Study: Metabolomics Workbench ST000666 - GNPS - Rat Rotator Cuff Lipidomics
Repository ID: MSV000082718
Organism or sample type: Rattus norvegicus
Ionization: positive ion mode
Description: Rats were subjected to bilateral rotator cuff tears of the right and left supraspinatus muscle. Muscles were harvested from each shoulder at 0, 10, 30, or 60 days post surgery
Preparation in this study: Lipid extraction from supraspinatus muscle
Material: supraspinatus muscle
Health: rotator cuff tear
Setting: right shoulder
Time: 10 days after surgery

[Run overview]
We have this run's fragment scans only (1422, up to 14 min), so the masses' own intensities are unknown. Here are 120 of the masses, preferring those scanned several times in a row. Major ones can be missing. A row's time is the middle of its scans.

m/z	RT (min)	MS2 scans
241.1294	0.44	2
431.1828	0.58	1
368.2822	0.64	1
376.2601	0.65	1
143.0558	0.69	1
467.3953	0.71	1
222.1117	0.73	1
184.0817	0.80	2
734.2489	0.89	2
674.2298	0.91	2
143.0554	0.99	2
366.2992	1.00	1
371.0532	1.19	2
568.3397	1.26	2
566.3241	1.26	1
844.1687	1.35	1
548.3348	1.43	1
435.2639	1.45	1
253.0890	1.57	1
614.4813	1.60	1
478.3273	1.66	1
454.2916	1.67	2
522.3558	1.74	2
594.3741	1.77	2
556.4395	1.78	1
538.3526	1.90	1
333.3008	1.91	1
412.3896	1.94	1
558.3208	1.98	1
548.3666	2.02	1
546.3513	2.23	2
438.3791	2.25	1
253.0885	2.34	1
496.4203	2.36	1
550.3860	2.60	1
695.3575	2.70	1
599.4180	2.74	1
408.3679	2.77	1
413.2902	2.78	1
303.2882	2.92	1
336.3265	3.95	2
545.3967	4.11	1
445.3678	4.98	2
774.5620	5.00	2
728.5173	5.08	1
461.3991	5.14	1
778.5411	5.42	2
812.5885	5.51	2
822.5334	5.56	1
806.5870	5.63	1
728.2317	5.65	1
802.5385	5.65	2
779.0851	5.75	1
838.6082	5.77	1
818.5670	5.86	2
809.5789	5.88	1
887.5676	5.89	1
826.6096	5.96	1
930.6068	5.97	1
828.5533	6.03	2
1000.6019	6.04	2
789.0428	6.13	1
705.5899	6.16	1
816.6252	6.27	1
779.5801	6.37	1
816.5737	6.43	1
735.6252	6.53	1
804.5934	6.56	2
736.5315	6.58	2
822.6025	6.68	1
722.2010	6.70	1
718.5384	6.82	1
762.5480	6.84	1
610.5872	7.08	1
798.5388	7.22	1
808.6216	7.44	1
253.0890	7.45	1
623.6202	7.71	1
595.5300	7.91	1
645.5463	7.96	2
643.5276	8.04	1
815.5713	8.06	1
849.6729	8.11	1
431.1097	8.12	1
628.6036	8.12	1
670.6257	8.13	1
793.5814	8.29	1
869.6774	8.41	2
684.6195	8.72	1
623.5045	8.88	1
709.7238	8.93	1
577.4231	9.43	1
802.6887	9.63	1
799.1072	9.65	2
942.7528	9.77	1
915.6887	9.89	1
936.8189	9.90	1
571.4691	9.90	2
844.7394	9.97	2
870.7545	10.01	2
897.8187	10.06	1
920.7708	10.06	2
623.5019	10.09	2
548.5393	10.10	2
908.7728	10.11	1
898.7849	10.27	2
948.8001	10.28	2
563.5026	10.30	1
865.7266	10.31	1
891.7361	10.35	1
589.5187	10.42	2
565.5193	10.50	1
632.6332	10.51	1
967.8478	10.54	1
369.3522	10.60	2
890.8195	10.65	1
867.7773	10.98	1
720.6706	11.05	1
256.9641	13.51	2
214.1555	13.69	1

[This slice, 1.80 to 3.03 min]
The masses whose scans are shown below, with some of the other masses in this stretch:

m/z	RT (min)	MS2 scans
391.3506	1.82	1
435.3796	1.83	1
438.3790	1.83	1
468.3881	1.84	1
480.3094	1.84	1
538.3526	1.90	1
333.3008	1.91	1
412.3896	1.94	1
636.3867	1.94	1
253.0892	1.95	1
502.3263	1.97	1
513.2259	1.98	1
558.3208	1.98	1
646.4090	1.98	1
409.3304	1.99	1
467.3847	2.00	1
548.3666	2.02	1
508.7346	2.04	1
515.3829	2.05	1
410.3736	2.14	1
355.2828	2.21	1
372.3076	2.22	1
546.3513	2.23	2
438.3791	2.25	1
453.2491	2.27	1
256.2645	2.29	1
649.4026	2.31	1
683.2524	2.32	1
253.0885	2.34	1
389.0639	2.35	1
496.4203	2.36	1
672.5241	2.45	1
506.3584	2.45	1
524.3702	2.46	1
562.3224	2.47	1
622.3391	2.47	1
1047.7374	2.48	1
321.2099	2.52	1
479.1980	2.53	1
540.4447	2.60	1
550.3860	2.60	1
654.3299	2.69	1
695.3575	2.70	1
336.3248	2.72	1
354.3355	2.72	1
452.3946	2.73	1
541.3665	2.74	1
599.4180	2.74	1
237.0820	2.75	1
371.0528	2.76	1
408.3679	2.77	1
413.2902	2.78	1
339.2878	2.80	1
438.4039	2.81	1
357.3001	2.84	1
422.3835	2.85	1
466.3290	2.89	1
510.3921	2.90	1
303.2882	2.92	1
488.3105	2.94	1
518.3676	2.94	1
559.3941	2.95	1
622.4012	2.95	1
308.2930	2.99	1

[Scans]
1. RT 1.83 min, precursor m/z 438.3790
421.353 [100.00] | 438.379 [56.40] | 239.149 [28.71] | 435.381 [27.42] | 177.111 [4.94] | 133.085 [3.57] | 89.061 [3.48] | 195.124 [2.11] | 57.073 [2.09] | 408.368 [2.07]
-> Ion C23H52NO6+, likely [M+NH4]+ of C23H48O6; structure open. Likely class: Organooxygen compounds.
Fragment ions:
239.149 C10H23O6+
421.353 C23H49O6+ (NH3 lost)
438.379 precursor

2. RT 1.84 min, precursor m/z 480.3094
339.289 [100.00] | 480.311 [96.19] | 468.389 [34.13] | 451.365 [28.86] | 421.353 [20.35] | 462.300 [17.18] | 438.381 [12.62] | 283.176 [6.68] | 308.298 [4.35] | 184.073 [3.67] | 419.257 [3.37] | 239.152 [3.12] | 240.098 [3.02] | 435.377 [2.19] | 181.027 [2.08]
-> [M+H]+ of LPE 18:1, C23H46NO7P (rule-based lipid annotation).
Fragment ions:
339.289 C21H39O3+
462.300 C23H45NO6P+ (H2O lost)
480.311 precursor

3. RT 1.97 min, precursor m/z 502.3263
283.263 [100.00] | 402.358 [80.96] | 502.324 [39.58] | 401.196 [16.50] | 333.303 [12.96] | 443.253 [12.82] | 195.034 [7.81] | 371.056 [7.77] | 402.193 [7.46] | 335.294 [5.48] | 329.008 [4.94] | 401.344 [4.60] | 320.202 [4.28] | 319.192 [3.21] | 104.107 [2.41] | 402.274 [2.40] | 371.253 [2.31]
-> Tentatively the lipid LPC O-16:1 (C24H50NO6P, [M+Na]+). This ion alone may not settle the call.
Fragment ions:
283.263 C18H35O2+
443.253 C21H41NaO6P+ (C3H9N lost)
502.324 precursor

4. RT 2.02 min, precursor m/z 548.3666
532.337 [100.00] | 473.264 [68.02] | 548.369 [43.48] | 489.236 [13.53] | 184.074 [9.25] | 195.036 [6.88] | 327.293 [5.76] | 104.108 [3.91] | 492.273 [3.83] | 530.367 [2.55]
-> Ion C28H55NO7P+, likely [M+H]+ of C28H54NO7P; structure open. Likely class: Glycerophospholipids.
Fragment ions:
184.074 C5H15NO4P+
532.337 C27H51NO7P+ (CH4 lost)
548.369 precursor

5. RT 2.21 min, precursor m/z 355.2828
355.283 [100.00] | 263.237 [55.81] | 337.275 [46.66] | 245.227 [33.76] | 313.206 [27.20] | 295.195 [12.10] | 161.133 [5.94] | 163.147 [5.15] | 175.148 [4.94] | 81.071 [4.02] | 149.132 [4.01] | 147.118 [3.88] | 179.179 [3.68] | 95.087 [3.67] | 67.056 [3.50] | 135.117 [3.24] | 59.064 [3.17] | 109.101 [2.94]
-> C21H38O4, [M+H]+: MG 18:2 or an isomer (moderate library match).
Fragment ions:
95.087 C7H11+
109.101 C8H13+
135.117 C10H15+
147.118 C11H15+
149.132 C11H17+
161.133 C12H17+
163.147 C12H19+
175.148 C13H19+
179.179 C13H23+
245.227 C18H29+
263.237 C18H31O+ (C3H8O3 lost)
337.275 C21H37O3+ (H2O lost)
355.283 precursor

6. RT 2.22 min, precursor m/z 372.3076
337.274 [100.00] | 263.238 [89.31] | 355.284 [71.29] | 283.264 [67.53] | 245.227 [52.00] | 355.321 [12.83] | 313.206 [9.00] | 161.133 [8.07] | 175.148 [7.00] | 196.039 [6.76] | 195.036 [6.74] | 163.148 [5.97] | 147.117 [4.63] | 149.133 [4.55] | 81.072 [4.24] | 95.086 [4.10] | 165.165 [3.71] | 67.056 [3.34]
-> Appears at about the same time as scan 5, and together they fit one molecule, C21H38O4, as [M+H]+ there and [M+NH4]+ here. [M+NH4]+ of MG 18:2, C21H38O4.
Fragment ions:
95.086 C7H11+
147.117 C11H15+
149.133 C11H17+
161.133 C12H17+
163.148 C12H19+
175.148 C13H19+
245.227 C18H29+
263.238 C18H31O+
283.264 C18H35O2+ (C3H7NO2 lost)
337.274 C21H37O3+ (H2O + NH3 lost)
355.284 C21H39O4+ (NH3 lost)

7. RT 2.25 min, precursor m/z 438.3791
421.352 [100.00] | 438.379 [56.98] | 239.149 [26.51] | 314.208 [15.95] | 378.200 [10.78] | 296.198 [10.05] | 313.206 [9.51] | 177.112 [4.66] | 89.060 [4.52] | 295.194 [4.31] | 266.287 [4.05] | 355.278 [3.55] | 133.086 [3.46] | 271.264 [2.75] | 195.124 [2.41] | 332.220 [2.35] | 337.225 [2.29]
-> Ion C23H52NO6+, likely [M+NH4]+ of C23H48O6; structure open.
Fragment ions:
239.149 C10H23O6+
421.352 C23H49O6+ (NH3 lost)
438.379 precursor

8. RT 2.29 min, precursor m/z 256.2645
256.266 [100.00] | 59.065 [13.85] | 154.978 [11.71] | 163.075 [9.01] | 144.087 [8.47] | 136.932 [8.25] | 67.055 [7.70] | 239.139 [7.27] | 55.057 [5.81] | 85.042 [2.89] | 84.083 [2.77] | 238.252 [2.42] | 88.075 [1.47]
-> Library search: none. Formula: undetermined. Low-mass fragments fit 88.075 C4H10NO+.

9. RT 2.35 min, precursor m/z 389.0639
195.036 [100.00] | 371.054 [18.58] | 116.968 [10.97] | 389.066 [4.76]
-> The ion at 195.036 would be the monomer if this is a proton-bound dimer. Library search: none. Formula: undetermined. Mass differences fit H2O to 371.054.

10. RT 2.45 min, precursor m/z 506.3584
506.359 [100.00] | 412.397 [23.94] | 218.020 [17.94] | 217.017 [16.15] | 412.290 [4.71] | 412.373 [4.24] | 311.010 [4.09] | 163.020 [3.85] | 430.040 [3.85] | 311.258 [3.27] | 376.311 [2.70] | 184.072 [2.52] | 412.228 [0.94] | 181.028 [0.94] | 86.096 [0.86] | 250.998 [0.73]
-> Best ion formula, uncertain: C26H53NO6P+. This ion alone may not settle the call.

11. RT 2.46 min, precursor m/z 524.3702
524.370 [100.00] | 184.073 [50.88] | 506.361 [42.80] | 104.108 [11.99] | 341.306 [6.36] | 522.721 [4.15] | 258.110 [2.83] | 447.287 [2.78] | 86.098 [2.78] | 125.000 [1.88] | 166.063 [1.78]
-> Lipid: LPC 18:0 (C26H54NO7P, [M+H]+).
Fragment ions:
104.108 C5H14NO+
184.073 C5H15NO4P+
258.110 C8H21NO6P+
341.306 C21H41O3+
447.287 C23H44O6P+
506.361 C26H53NO6P+ (H2O lost)
524.370 precursor

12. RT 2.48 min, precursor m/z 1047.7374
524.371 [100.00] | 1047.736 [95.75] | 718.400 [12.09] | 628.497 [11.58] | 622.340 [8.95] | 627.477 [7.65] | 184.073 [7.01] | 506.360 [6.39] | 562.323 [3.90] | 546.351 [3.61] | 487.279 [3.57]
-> Comes out with scan 11, and together they fit one molecule, C26H54NO7P, as [M+H]+ there and [2M+H]+ here. That would make the ion C52H109N2O14P2+.

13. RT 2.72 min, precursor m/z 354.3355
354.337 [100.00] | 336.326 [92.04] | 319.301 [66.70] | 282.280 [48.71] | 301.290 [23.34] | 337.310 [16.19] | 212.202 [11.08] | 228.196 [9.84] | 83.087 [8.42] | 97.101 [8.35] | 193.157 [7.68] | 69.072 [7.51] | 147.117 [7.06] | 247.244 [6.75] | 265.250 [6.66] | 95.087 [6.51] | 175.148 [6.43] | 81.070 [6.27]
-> Composition C22H44NO2+; not identified further.
Fragment ions:
81.070 C6H9+
83.087 C6H11+
97.101 C7H13+
147.117 C11H15+
175.148 C13H19+
212.202 C13H26NO+
228.196 C13H26NO2+
282.280 C18H36NO+ (C4H8O lost)
301.290 C22H37+ (2 H2O + NH3 lost)
319.301 C22H39O+ (H2O + NH3 lost)
336.326 C22H42NO+ (H2O lost)
337.310 C22H41O2+ (NH3 lost)
354.337 precursor

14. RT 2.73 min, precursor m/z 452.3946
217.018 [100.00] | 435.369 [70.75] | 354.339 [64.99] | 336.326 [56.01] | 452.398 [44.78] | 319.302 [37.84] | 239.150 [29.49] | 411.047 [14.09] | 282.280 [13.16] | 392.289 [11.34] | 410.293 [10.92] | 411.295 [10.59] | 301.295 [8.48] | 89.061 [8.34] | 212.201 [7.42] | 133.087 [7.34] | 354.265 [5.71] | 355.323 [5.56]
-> Best ion formula, uncertain: C24H54NO6+. This scan alone may not settle the call.
Fragment ions:
212.201 C13H26NO+
239.150 C10H23O6+
336.326 C22H42NO+
354.339 C22H44NO2+
355.323 C22H43O3+
435.369 C24H51O6+ (NH3 lost)
452.398 precursor

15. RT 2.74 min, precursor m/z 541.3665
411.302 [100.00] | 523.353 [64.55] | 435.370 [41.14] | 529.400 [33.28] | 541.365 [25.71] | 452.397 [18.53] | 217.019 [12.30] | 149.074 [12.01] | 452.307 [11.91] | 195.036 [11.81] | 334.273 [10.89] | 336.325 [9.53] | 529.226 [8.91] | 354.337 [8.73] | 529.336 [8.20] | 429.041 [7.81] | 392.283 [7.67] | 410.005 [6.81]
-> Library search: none. Ranked ion formulas (unconfirmed): C29H53N2O5S+, score 0.29. Mass differences fit H2O to 523.353.

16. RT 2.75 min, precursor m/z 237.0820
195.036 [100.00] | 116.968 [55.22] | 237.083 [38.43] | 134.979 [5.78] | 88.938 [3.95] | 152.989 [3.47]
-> Reads as inorganic or metal-containing ion.

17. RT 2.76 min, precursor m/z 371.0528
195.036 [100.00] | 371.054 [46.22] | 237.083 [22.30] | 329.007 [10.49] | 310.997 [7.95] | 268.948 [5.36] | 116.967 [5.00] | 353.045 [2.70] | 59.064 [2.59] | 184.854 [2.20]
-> Best ion formula, uncertain: C22H11O6+. Possibly formed in the source. Some main peaks are unassigned, so the spectrum may be mixed.

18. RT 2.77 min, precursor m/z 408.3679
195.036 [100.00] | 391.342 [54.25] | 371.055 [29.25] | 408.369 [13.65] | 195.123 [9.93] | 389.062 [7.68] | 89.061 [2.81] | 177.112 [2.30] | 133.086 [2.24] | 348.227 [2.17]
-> Ion C22H50NO5+, likely [M+NH4]+ of C22H46O5; structure open. Some main peaks are unassigned, so the spectrum may be mixed.

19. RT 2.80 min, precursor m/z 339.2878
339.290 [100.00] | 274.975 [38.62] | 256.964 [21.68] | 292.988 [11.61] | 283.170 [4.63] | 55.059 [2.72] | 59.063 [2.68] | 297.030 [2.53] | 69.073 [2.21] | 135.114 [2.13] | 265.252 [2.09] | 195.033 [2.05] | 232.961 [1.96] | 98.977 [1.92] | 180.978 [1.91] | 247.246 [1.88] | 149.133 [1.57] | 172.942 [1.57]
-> Best ion formula, uncertain: C21H39O3+. This ion alone may not settle the call.

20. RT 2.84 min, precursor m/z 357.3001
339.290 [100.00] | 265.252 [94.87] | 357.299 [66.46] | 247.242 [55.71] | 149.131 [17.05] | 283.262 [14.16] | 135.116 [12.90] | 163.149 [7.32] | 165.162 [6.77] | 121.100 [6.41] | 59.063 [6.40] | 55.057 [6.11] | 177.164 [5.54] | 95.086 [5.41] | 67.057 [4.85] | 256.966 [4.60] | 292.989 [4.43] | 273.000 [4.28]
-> Composition C21H41O4+; not identified further. Likely class: Glycerolipids.
Fragment ions:
95.086 C7H11+
135.116 C10H15+
163.149 C12H19+
177.164 C13H21+
247.242 C18H31+
265.252 C18H33O+ (C3H8O3 lost)
283.262 C18H35O2+ (C3H6O2 lost)
339.290 C21H39O3+ (H2O lost)
357.299 precursor

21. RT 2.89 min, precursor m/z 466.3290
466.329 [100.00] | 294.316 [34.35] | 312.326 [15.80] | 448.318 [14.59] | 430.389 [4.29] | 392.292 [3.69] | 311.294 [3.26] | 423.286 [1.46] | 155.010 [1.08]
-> Composition C23H49NO6P+; not identified further.
Fragment ions:
294.316 C20H40N+
311.294 C20H39O2+
312.326 C20H42NO+
392.292 C20H43NO4P+ (C3H6O2 lost)
423.286 C21H44O6P+ (C2H5N lost)
448.318 C23H47NO5P+ (H2O lost)
466.329 precursor

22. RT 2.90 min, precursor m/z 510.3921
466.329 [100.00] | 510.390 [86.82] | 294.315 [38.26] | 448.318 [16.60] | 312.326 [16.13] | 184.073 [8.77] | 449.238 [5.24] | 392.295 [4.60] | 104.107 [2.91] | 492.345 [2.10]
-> Ion C26H57NO6P+, likely [M+H]+ of C26H56NO6P; structure open.
Fragment ions:
184.073 C5H15NO4P+
294.315 C20H40N+
312.326 C20H42NO+
392.295 C20H43NO4P+
448.318 C23H47NO5P+
466.329 C23H49NO6P+ (C3H8 lost)
510.390 precursor

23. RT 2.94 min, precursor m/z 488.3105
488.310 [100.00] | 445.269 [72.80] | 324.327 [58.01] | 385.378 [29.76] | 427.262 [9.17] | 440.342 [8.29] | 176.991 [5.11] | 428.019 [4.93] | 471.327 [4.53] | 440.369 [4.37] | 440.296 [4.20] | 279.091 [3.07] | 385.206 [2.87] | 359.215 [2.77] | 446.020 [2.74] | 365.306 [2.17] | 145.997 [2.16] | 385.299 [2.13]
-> Probably LPE O-18:1, C23H48NO6P, as [M+Na]+.
Fragment ions:
176.991 C3H7NaO5P+
324.327 C21H42NO+
445.269 C21H43NaO6P+ (C2H5N lost)
488.310 precursor

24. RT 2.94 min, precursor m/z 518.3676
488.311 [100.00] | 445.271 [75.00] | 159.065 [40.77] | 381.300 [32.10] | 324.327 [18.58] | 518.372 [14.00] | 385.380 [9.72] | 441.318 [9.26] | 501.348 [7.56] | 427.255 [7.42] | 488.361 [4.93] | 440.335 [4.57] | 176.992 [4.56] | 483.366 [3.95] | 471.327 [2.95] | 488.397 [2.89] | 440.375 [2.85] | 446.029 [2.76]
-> Composition C27H52NO8+; not identified further. This scan alone may not settle the call.

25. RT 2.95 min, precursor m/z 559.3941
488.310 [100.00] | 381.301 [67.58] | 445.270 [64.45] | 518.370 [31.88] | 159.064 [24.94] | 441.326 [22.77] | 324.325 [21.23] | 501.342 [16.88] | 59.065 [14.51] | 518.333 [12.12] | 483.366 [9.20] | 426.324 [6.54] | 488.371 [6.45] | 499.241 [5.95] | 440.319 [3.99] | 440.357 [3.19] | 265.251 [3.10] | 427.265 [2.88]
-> Best ion formula, uncertain: C29H55N2O8+. This ion alone may not settle the call.
Fragment ions:
324.325 C21H42NO+
381.301 C23H41O4+
441.326 C28H43NO3+•
445.270 C22H39NO8+•
488.310 C24H44N2O8+•
501.342 C27H49O8+ (C2H6N2 lost)
518.370 C27H52NO8+ (C2H3N lost)

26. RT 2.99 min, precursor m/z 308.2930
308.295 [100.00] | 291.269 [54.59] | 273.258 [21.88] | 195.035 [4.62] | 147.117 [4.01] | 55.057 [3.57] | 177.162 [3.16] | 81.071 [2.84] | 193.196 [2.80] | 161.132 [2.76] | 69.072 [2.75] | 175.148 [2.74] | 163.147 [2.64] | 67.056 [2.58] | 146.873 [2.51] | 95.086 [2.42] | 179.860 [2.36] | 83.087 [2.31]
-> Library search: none. Ranked ion formulas (unconfirmed): C20H38NO+, score 0.66. Top candidate: [M+H]+ of C20H37NO. Assuming C20H38NO+: assigned ions: 291.269 C20H35O+, 273.258 C20H33+, 193.196 C14H25+, 161.132 C12H17+, 147.117 C11H15+, 95.086 C7H11+.

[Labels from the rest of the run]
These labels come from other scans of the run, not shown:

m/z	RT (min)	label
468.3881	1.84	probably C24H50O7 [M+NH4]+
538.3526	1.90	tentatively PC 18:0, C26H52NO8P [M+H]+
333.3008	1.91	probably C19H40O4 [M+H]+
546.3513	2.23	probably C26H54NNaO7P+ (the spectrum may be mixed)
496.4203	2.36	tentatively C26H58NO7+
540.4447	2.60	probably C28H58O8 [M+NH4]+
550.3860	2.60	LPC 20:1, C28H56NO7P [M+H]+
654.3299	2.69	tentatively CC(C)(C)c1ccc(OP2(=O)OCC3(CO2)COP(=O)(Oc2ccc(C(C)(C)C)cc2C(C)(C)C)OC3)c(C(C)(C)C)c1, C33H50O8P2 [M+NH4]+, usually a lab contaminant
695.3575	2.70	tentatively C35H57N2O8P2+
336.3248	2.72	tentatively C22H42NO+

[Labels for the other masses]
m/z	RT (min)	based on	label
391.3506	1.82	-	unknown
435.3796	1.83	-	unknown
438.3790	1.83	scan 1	probably C23H48O6 [M+NH4]+
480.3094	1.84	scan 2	LPE 18:1, C23H46NO7P [M+H]+
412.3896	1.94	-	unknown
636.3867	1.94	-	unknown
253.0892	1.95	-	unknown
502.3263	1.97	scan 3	tentatively LPC O-16:1, C24H50NO6P [M+Na]+
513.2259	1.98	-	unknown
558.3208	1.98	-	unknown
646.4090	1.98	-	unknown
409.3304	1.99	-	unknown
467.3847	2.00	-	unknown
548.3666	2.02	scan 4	probably C28H54NO7P [M+H]+
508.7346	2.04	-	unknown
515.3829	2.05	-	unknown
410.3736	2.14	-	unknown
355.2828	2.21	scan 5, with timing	probably [M+H]+ of the molecule that gives 372.3076 (MG 18:2)
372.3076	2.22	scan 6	MG 18:2, C21H38O4 [M+NH4]+
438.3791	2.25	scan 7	probably C23H48O6 [M+NH4]+
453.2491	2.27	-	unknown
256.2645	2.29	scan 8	unknown
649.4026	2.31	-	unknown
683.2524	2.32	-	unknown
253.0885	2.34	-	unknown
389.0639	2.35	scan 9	unknown
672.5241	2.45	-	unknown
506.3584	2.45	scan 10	tentatively C26H53NO6P+
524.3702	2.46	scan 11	LPC 18:0, C26H54NO7P [M+H]+
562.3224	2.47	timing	probably [M+K]+ of the molecule that gives 524.3702 (LPC 18:0)
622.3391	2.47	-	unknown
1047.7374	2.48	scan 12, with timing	probably [2M+H]+ of the molecule that gives 524.3702 (LPC 18:0)
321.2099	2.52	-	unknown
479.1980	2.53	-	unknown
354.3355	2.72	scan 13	C22H44NO2+
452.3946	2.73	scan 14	tentatively C24H54NO6+
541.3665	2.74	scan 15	unknown
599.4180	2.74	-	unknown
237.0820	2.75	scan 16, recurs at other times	probably an inorganic or metal-containing ion (perhaps background, or a peak's tail)
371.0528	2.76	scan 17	tentatively C22H11O6+ (the spectrum may be mixed)
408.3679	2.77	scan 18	probably C22H46O5 [M+NH4]+ (the spectrum may be mixed)
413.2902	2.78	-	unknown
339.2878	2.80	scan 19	tentatively C21H39O3+
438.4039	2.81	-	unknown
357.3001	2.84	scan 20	C21H41O4+
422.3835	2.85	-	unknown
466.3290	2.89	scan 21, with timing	probably [M+H]+ of the molecule that gives 488.3105 (likely LPE O-18:1)
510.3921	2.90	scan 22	probably C26H56NO6P [M+H]+
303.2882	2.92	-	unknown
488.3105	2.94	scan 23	likely LPE O-18:1, C23H48NO6P [M+Na]+
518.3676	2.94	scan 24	probably C27H52NO8+
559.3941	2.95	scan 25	tentatively C29H55N2O8+
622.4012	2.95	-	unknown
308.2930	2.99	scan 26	unknown

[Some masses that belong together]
- At 2.22 min, 2 masses probably come from one molecule, MG 18:2 (C21H38O4): 372.3076 [M+NH4]+ and 355.2828 [M+H]+.
- At 2.46 min, 3 masses probably come from one molecule, LPC 18:0 (C26H54NO7P): 524.3702 [M+H]+, 562.3224 [M+K]+ and 1047.7374 [2M+H]+.
- At 2.94 min, 2 masses probably come from one molecule, likely LPE O-18:1 (C23H48NO6P): 488.3105 [M+Na]+ and 466.3290 [M+H]+.